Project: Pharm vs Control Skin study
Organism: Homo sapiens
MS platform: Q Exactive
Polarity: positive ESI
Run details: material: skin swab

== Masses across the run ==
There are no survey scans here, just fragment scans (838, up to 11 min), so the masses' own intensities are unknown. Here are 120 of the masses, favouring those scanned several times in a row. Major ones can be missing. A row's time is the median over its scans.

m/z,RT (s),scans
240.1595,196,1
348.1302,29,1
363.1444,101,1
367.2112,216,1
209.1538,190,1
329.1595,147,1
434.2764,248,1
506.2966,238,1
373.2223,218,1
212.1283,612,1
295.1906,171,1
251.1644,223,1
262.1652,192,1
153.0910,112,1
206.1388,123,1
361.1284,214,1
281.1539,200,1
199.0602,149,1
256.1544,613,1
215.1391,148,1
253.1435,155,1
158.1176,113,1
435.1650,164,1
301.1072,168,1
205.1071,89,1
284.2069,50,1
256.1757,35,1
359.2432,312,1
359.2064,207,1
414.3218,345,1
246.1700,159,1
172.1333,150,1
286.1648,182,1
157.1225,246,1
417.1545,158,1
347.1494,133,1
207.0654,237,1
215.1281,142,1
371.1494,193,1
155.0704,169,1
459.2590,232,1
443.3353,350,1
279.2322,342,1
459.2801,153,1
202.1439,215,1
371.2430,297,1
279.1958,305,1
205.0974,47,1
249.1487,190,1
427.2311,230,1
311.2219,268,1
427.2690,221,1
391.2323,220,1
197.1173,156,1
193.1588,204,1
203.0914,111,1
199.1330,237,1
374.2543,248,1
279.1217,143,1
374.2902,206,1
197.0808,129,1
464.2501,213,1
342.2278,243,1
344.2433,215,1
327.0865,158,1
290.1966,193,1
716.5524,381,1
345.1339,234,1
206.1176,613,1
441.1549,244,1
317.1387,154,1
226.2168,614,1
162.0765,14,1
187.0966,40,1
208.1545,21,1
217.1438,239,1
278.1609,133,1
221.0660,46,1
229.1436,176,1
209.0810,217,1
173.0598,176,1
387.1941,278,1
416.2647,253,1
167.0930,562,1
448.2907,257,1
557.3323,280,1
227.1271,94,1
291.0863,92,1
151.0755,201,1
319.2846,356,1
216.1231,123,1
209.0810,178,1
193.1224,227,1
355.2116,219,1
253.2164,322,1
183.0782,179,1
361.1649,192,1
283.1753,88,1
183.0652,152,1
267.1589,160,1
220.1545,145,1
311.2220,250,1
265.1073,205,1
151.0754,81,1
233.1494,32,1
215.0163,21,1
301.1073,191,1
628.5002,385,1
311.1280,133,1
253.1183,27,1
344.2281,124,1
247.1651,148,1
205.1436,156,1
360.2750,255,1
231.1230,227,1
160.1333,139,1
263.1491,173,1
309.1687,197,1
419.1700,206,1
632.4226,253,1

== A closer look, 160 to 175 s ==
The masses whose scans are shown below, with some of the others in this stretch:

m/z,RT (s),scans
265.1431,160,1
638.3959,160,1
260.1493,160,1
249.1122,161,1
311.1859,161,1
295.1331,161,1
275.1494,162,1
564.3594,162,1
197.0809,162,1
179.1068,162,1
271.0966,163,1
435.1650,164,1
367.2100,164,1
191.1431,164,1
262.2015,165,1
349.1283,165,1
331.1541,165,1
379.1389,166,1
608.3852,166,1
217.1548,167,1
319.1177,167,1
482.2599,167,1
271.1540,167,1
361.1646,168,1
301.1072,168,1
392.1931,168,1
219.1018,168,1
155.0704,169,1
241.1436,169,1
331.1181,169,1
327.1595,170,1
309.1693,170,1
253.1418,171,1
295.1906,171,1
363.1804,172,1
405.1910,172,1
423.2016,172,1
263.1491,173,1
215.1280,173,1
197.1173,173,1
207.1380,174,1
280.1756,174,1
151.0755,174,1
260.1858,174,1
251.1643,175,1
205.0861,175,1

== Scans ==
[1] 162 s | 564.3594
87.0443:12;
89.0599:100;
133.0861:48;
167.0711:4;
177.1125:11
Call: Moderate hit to dodecaethylene glycol, OCCOCCOCCOCCOCCOCCOCCOCCOCCOCCOCCOCCO; C24H50O13 as [M+NH4]+. The formula is firmer than the structure. Belongs to Organic oxygen compounds / Organooxygen compounds.
Peaks:
177.1125: C8H17O4+
133.0861: C6H13O3+
89.0599: C4H9O2+
87.0443: C4H7O2+

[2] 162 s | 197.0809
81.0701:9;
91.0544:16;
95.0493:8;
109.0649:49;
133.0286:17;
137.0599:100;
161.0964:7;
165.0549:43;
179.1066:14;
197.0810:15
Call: Composition C10H13O4+; not identified further. Estimated probability 1.00.
Peaks:
197.0810: C10H13O4+ (precursor)
165.0549: C9H9O3+ loss of CH4O
137.0599: C8H9O2+ loss of C2H4O2
133.0286: C8H5O2+
109.0649: C7H9O+ loss of C3H4O3
95.0493: C6H7O+
91.0544: C7H7+
81.0701: C6H9+

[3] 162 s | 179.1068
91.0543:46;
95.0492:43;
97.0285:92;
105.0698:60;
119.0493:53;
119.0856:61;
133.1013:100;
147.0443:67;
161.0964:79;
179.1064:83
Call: Composition C11H15O2+; not identified further. Estimated probability 1.00.
Peaks:
179.1064: C11H15O2+ (precursor)
161.0964: C11H13O+ loss of H2O
133.1013: C10H13+ loss of CH2O2
119.0856: C9H11+ loss of C2H4O2
119.0493: C8H7O+ loss of C3H8O
105.0698: C8H9+ loss of C3H6O2
97.0285: C5H5O2+ loss of C6H10
95.0492: C6H7O+ loss of C5H8O
91.0543: C7H7+ loss of C4H8O2

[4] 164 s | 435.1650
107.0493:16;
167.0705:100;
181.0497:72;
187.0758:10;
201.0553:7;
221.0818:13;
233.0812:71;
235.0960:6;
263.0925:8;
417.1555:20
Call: Likely formula C22H26O9 ([M+H]+, ion C22H27O9+). Estimated probability 0.99. Likely class: Furanoid lignans.
Peaks:
417.1555: C22H25O8+ loss of H2O
263.0925: C14H15O5+
235.0960: C13H15O4+
233.0812: C13H13O4+
221.0818: C12H13O4+
201.0553: C12H9O3+
187.0758: C12H11O2+
181.0497: C9H9O4+
167.0705: C9H11O3+
107.0493: C7H7O+
Ranked candidates for C22H26O9 [M+H]+:
Ciwujiatone, COc1cc(C(=O)C2COC(c3cc(OC)c(O)c(OC)c3)C2CO)cc(OC)c1O, p=0.45
COc1cc(C2OCC3C2COC3(O)c2cc(OC)c(O)c(OC)c2)cc(OC)c1O (in silico), p=0.03
something else, p=0.52

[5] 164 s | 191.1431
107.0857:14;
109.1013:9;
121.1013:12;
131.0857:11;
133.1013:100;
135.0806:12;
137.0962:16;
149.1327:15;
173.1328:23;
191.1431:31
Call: Composition C13H19O+; not identified further. Estimated probability 1.00.
Peaks:
191.1431: C13H19O+ (precursor)
173.1328: C13H17+ loss of H2O
149.1327: C11H17+ loss of C2H2O
137.0962: C9H13O+ loss of C4H6
135.0806: C9H11O+ loss of C4H8
133.1013: C10H13+ loss of C3H6O
131.0857: C10H11+ loss of C3H8O
121.1013: C9H13+ loss of C4H6O
109.1013: C8H13+ loss of C5H6O
107.0857: C8H11+ loss of C5H8O

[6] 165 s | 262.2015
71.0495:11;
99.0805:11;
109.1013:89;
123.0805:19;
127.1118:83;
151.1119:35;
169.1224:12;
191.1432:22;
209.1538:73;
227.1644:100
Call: Likely formula C13H24O4 ([M+NH4]+, ion C13H28NO4+). Estimated probability 0.99.
Peaks:
227.1644: C13H23O3+ loss of H2O + NH3
209.1538: C13H21O2+ loss of 2 H2O + NH3
191.1432: C13H19O+
169.1224: C10H17O2+
151.1119: C10H15O+
127.1118: C8H15O+
123.0805: C8H11O+
109.1013: C8H13+
99.0805: C6H11O+
71.0495: C4H7O+
Ranked candidates for C13H24O4 [M+NH4]+:
CC(=O)CCC(O)C1(C)CCC(C(C)(C)O)O1, p=0.11
something else, p=0.89

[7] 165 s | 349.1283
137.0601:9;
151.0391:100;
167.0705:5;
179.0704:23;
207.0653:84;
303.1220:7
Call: Likely formula C18H20O7 ([M+H]+, ion C18H21O7+). Estimated probability 0.97.
Peaks:
207.0653: C11H11O4+
179.0704: C10H11O3+
167.0705: C9H11O3+
151.0391: C8H7O3+
137.0601: C8H9O2+
Ranked candidates for C18H20O7 [M+H]+:
COc1cc(C(=O)C(CO)c2cc(OC)c(O)c(OC)c2)ccc1O, p=0.12
something else, p=0.88

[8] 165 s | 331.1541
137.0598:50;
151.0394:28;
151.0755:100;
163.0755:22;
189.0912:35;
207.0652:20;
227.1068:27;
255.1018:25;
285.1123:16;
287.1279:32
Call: Composition C19H23O5+; not identified further. Estimated probability 1.00.
Peaks:
287.1279: C17H19O4+ loss of C2H4O
285.1123: C17H17O4+ loss of C2H6O
255.1018: C16H15O3+ loss of C3H8O2
227.1068: C15H15O2+
207.0652: C11H11O4+
189.0912: C12H13O2+
163.0755: C10H11O2+
151.0755: C9H11O2+
151.0394: C8H7O3+
137.0598: C8H9O2+

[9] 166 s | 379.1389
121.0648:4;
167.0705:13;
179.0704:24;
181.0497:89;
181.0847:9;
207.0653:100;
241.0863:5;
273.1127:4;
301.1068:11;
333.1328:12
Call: Likely formula C19H22O8 ([M+H]+, ion C19H23O8+). Estimated probability 0.96.
Peaks:
333.1328: C18H21O6+ loss of CH2O2
301.1068: C17H17O5+ loss of C2H6O3
273.1127: C16H17O4+
241.0863: C15H13O3+
207.0653: C11H11O4+
181.0497: C9H9O4+
179.0704: C10H11O3+
167.0705: C9H11O3+
121.0648: C8H9O+
Ranked candidates for C19H22O8 [M+H]+:
COc1cc(C(=O)C(CO)c2cc(OC)c(O)c(OC)c2)cc(OC)c1O, p=0.19
COc1cc(C(=O)C(CO)Oc2c(OC)cccc2OC)cc(OC)c1O, p=0.07
something else, p=0.74

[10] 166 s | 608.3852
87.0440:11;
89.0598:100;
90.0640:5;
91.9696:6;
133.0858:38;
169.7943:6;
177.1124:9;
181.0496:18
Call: HO-PEG13-OH, OCCOCCOCCOCCOCCOCCOCCOCCOCCOCCOCCOCCOCCO; C26H54O14, [M+NH4]+. No standard was run. Estimated probability 0.95. Likely class: Organooxygen compounds.
Peaks:
181.0496: C9H9O4+
177.1124: C8H17O4+ (*CCOCCOCCOCCO)
133.0858: C6H13O3+ (*CCOCCOCCO)
89.0598: C4H9O2+ (*CCOCCO)
87.0440: C4H7O2+
Ranked candidates for C26H54O14 [M+NH4]+:
HO-PEG13-OH, OCCOCCOCCOCCOCCOCCOCCOCCOCCOCCOCCOCCOCCO, p=0.95
something else, p=0.05

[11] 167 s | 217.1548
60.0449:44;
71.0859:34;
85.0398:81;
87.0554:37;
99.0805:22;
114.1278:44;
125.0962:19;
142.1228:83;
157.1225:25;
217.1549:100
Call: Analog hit: prima-1 | O=C1C2CCN(CC2)C1(CO)CO | [M+NH4]+ | delta +14.0157 | +CH2. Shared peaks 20, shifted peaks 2. Formula C10H17NO3, [M+NH4]+. Likely change: one more CH2 (methylated form or homolog). Treat the relationship as a lead only.
Peaks:
217.1549: C10H21N2O3+ (precursor)
157.1225: C9H17O2+ loss of CH4N2O
142.1228: C8H16NO+ loss of C2H5NO2
125.0962: C8H13O+ loss of C2H8N2O2
114.1278: C7H16N+
99.0805: C6H11O+
87.0554: C3H7N2O+
85.0398: C3H5N2O+
71.0859: C5H11+
60.0449: C2H6NO+

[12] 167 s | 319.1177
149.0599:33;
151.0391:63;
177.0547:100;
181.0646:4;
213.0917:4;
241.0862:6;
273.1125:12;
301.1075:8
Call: Likely formula C17H18O6 ([M+H]+, ion C17H19O6+). Estimated probability 1.00.
Peaks:
301.1075: C17H17O5+ loss of H2O
273.1125: C16H17O4+ loss of CH2O2
241.0862: C15H13O3+ loss of C2H6O3
213.0917: C14H13O2+
181.0646: C13H9O+
177.0547: C10H9O3+
151.0391: C8H7O3+
149.0599: C9H9O2+
Ranked candidates for C17H18O6 [M+H]+:
COc1cc(C(=O)C(CO)c2ccc(O)c(OC)c2)ccc1O, p=0.41
Erone, COc1cc(C(=O)C(CO)Oc2ccccc2OC)ccc1O, p=0.18
COc1ccc(C(=O)C(O)Cc2ccc(O)c(OC)c2)c(O)c1, p=0.07
COc1ccc(O)c(C(=O)C(CO)c2ccc(OC)c(O)c2)c1, p=0.04
something else, p=0.30

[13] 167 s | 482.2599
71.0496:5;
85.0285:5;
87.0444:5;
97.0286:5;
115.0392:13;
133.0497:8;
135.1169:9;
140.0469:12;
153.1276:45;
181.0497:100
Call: Likely formula C21H36O11 ([M+NH4]+, ion C21H40NO11+). Estimated probability 0.99.
Peaks:
181.0497: C9H9O4+
153.1276: C10H17O+
140.0469: C7H8O3+•
135.1169: C10H15+
133.0497: C5H9O4+
115.0392: C5H7O3+
97.0286: C5H5O2+
87.0444: C4H7O2+
85.0285: C4H5O2+
71.0496: C4H7O+

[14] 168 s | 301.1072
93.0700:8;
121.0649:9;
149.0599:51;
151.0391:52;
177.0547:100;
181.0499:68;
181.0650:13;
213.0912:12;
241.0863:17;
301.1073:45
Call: Comes out with scan 12, and the two masses fit one molecule, C17H18O6, as [M+H]+ there and [M+H-H2O]+ here. That would make the ion C17H17O5+.
Peaks:
301.1073: C17H17O5+ (precursor)
241.0863: C15H13O3+ loss of C2H4O2
213.0912: C14H13O2+ loss of C3H4O3
181.0650: C13H9O+
181.0499: C9H9O4+
177.0547: C10H9O3+
151.0391: C8H7O3+
149.0599: C9H9O2+
121.0649: C8H9O+
93.0700: C7H9+

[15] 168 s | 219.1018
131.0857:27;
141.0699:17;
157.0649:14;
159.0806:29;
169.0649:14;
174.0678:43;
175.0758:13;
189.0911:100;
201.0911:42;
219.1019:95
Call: Composition C13H15O3+; not identified further. Estimated probability 1.00.
Peaks:
219.1019: C13H15O3+ (precursor)
201.0911: C13H13O2+ loss of H2O
189.0911: C12H13O2+ loss of CH2O
175.0758: C11H11O2+ loss of C2H4O
174.0678: C11H10O2+•
169.0649: C12H9O+
159.0806: C11H11O+ loss of C2H4O2
157.0649: C11H9O+ loss of C2H6O2
141.0699: C11H9+ loss of C2H6O3
131.0857: C10H11+ loss of C3H4O3

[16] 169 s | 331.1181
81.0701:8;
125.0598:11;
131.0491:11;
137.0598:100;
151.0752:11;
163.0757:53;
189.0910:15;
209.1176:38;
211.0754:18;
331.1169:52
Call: Likely formula C18H18O6 ([M+H]+, ion C18H19O6+). Estimated probability 0.83.
Peaks:
331.1169: C18H19O6+ (precursor)
211.0754: C14H11O2+
189.0910: C12H13O2+
163.0757: C10H11O2+
151.0752: C9H11O2+
137.0598: C8H9O2+
131.0491: C9H7O+
125.0598: C7H9O2+
81.0701: C6H9+

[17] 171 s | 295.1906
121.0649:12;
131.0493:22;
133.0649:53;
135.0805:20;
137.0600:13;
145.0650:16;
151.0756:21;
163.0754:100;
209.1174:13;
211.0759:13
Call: Likely formula C17H26O4 ([M+H]+, ion C17H27O4+). Estimated probability 0.75.
Peaks:
209.1174: C12H17O3+ loss of C5H10O
163.0754: C10H11O2+
151.0756: C9H11O2+
145.0650: C10H9O+
137.0600: C8H9O2+
135.0805: C9H11O+
133.0649: C9H9O+
131.0493: C9H7O+
121.0649: C8H9O+
Ranked candidates for C17H26O4 [M+H]+:
6-Gingerol, CCCCCC(O)CC(=O)CCc1ccc(O)c(OC)c1, p=0.28
something else, p=0.72

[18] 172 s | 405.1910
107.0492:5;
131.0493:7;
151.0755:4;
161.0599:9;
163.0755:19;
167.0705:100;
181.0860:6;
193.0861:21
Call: Composition C22H29O7+; not identified further. Estimated probability 1.00.
Peaks:
193.0861: C11H13O3+
181.0860: C10H13O3+
167.0705: C9H11O3+
163.0755: C10H11O2+
161.0599: C10H9O2+
151.0755: C9H11O2+
131.0493: C9H7O+
107.0492: C7H7O+

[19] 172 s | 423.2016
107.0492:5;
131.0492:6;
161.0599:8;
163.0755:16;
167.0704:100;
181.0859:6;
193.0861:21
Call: [M+H]+ of C22H30O8; best candidate, uncertain: 5,5'-Dimethoxysecoisolariciresinol, COc1cc(CC(CO)C(CO)Cc2cc(OC)c(O)c(OC)c2)cc(OC)c1O. Estimated probability 0.56. Likely class: Dibenzylbutane lignans.
Peaks:
193.0861: C11H13O3+
181.0859: C10H13O3+
167.0704: C9H11O3+
163.0755: C10H11O2+
161.0599: C10H9O2+
131.0492: C9H7O+
107.0492: C7H7O+
Ranked candidates for C22H30O8 [M+H]+:
5,5'-Dimethoxysecoisolariciresinol, COc1cc(CC(CO)C(CO)Cc2cc(OC)c(O)c(OC)c2)cc(OC)c1O, p=0.56
COc1cc(CC(O)C(O)CC(O)CCc2cc(OC)c(O)c(OC)c2)ccc1O, p=0.04
something else, p=0.40

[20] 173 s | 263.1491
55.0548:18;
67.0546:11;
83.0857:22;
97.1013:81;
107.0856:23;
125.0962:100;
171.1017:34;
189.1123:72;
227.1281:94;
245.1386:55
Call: Tentative: MG 9:1;O2 (C12H22O6, [M+H]+). Class: monoacylglycerol.
Peaks:
245.1386: C12H21O5+ loss of H2O
227.1281: C12H19O4+ loss of 2 H2O
189.1123: C9H17O4+ loss of C3H6O2
171.1017: C9H15O3+ loss of C3H8O3
125.0962: C8H13O+
107.0856: C8H11+
97.1013: C7H13+
83.0857: C6H11+
67.0546: C5H7+
55.0548: C4H7+

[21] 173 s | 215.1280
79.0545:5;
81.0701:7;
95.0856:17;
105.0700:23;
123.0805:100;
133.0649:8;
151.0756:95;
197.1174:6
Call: Composition C11H19O4+; not identified further. Estimated probability 1.00. Likely class: Fatty Acyls.
Peaks:
197.1174: C11H17O3+ loss of H2O
151.0756: C9H11O2+
133.0649: C9H9O+
123.0805: C8H11O+ loss of C3H8O3
105.0700: C8H9+
95.0856: C7H11+
81.0701: C6H9+
79.0545: C6H7+

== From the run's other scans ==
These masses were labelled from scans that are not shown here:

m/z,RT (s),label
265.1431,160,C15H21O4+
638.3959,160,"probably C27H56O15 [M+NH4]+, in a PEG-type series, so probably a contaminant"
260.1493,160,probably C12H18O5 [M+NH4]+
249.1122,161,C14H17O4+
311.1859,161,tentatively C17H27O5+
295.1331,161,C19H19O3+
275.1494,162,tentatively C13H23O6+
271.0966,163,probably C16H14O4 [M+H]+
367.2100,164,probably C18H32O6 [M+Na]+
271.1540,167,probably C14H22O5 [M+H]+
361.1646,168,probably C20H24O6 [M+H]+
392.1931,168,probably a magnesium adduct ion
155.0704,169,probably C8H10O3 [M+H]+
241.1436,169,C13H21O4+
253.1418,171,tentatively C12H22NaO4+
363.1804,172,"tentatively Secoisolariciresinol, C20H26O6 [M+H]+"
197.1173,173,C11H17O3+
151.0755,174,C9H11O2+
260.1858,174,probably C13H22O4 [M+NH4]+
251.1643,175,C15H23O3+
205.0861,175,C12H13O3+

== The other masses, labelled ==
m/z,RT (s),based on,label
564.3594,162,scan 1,"tentatively dodecaethylene glycol or an isomer, C24H50O13 [M+NH4]+, usually a lab contaminant"
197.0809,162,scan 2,C10H13O4+
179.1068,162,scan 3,C11H15O2+
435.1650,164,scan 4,probably C22H26O9 [M+H]+
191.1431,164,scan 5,C13H19O+
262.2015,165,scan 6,probably C13H24O4 [M+NH4]+
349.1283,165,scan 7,probably C18H20O7 [M+H]+
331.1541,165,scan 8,C19H23O5+
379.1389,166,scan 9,probably C19H22O8 [M+H]+
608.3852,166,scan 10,"HO-PEG13-OH, C26H54O14 [M+NH4]+, usually a lab contaminant"
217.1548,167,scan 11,probably C10H17NO3 [M+NH4]+
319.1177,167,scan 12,probably C17H18O6 [M+H]+
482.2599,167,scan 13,probably C21H36O11 [M+NH4]+
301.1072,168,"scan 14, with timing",probably [M+H-H2O]+ of the molecule that gives 319.1177 (C17H18O6)
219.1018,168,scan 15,C13H15O3+
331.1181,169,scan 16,probably C18H18O6 [M+H]+
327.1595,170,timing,probably [M+H-2H2O]+ of the molecule that gives 363.1804 (tentatively Secoisolariciresinol)
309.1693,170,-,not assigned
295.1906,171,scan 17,probably C17H26O4 [M+H]+
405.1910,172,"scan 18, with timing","probably [M+H-H2O]+ of the molecule that gives 423.2016 (tentatively 5,5'-Dimethoxysecoisolariciresinol)"
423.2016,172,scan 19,"tentatively 5,5'-Dimethoxysecoisolariciresinol, C22H30O8 [M+H]+"
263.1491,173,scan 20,"tentatively MG 9:1;O2 or an isomer, C12H22O6 [M+H]+"
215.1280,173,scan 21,C11H19O4+
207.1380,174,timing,probably [M+H-2H2O]+ of the molecule that gives 260.1858 (C13H22O4)
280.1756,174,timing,probably [M+NH4]+ of the molecule that gives 263.1491 (tentatively MG 9:1;O2 or an isomer)

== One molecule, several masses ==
- At 167 s, 2 masses probably come from one molecule, C17H18O6: 319.1177 [M+H]+ and 301.1072 [M+H-H2O]+.
- At 172 s, 2 masses probably come from one molecule, tentatively Secoisolariciresinol (C20H26O6): 363.1804 [M+H]+ and 327.1595 [M+H-2H2O]+.
- At 172 s, 2 masses probably come from one molecule, tentatively 5,5'-Dimethoxysecoisolariciresinol (C22H30O8): 423.2016 [M+H]+ and 405.1910 [M+H-H2O]+.
- At 173 s, 2 masses probably come from one molecule, tentatively MG 9:1;O2 or an isomer (C12H22O6): 263.1491 [M+H]+ and 280.1756 [M+NH4]+.
- At 174 s, 2 masses probably come from one molecule, C13H22O4: 260.1858 [M+NH4]+ and 207.1380 [M+H-2H2O]+.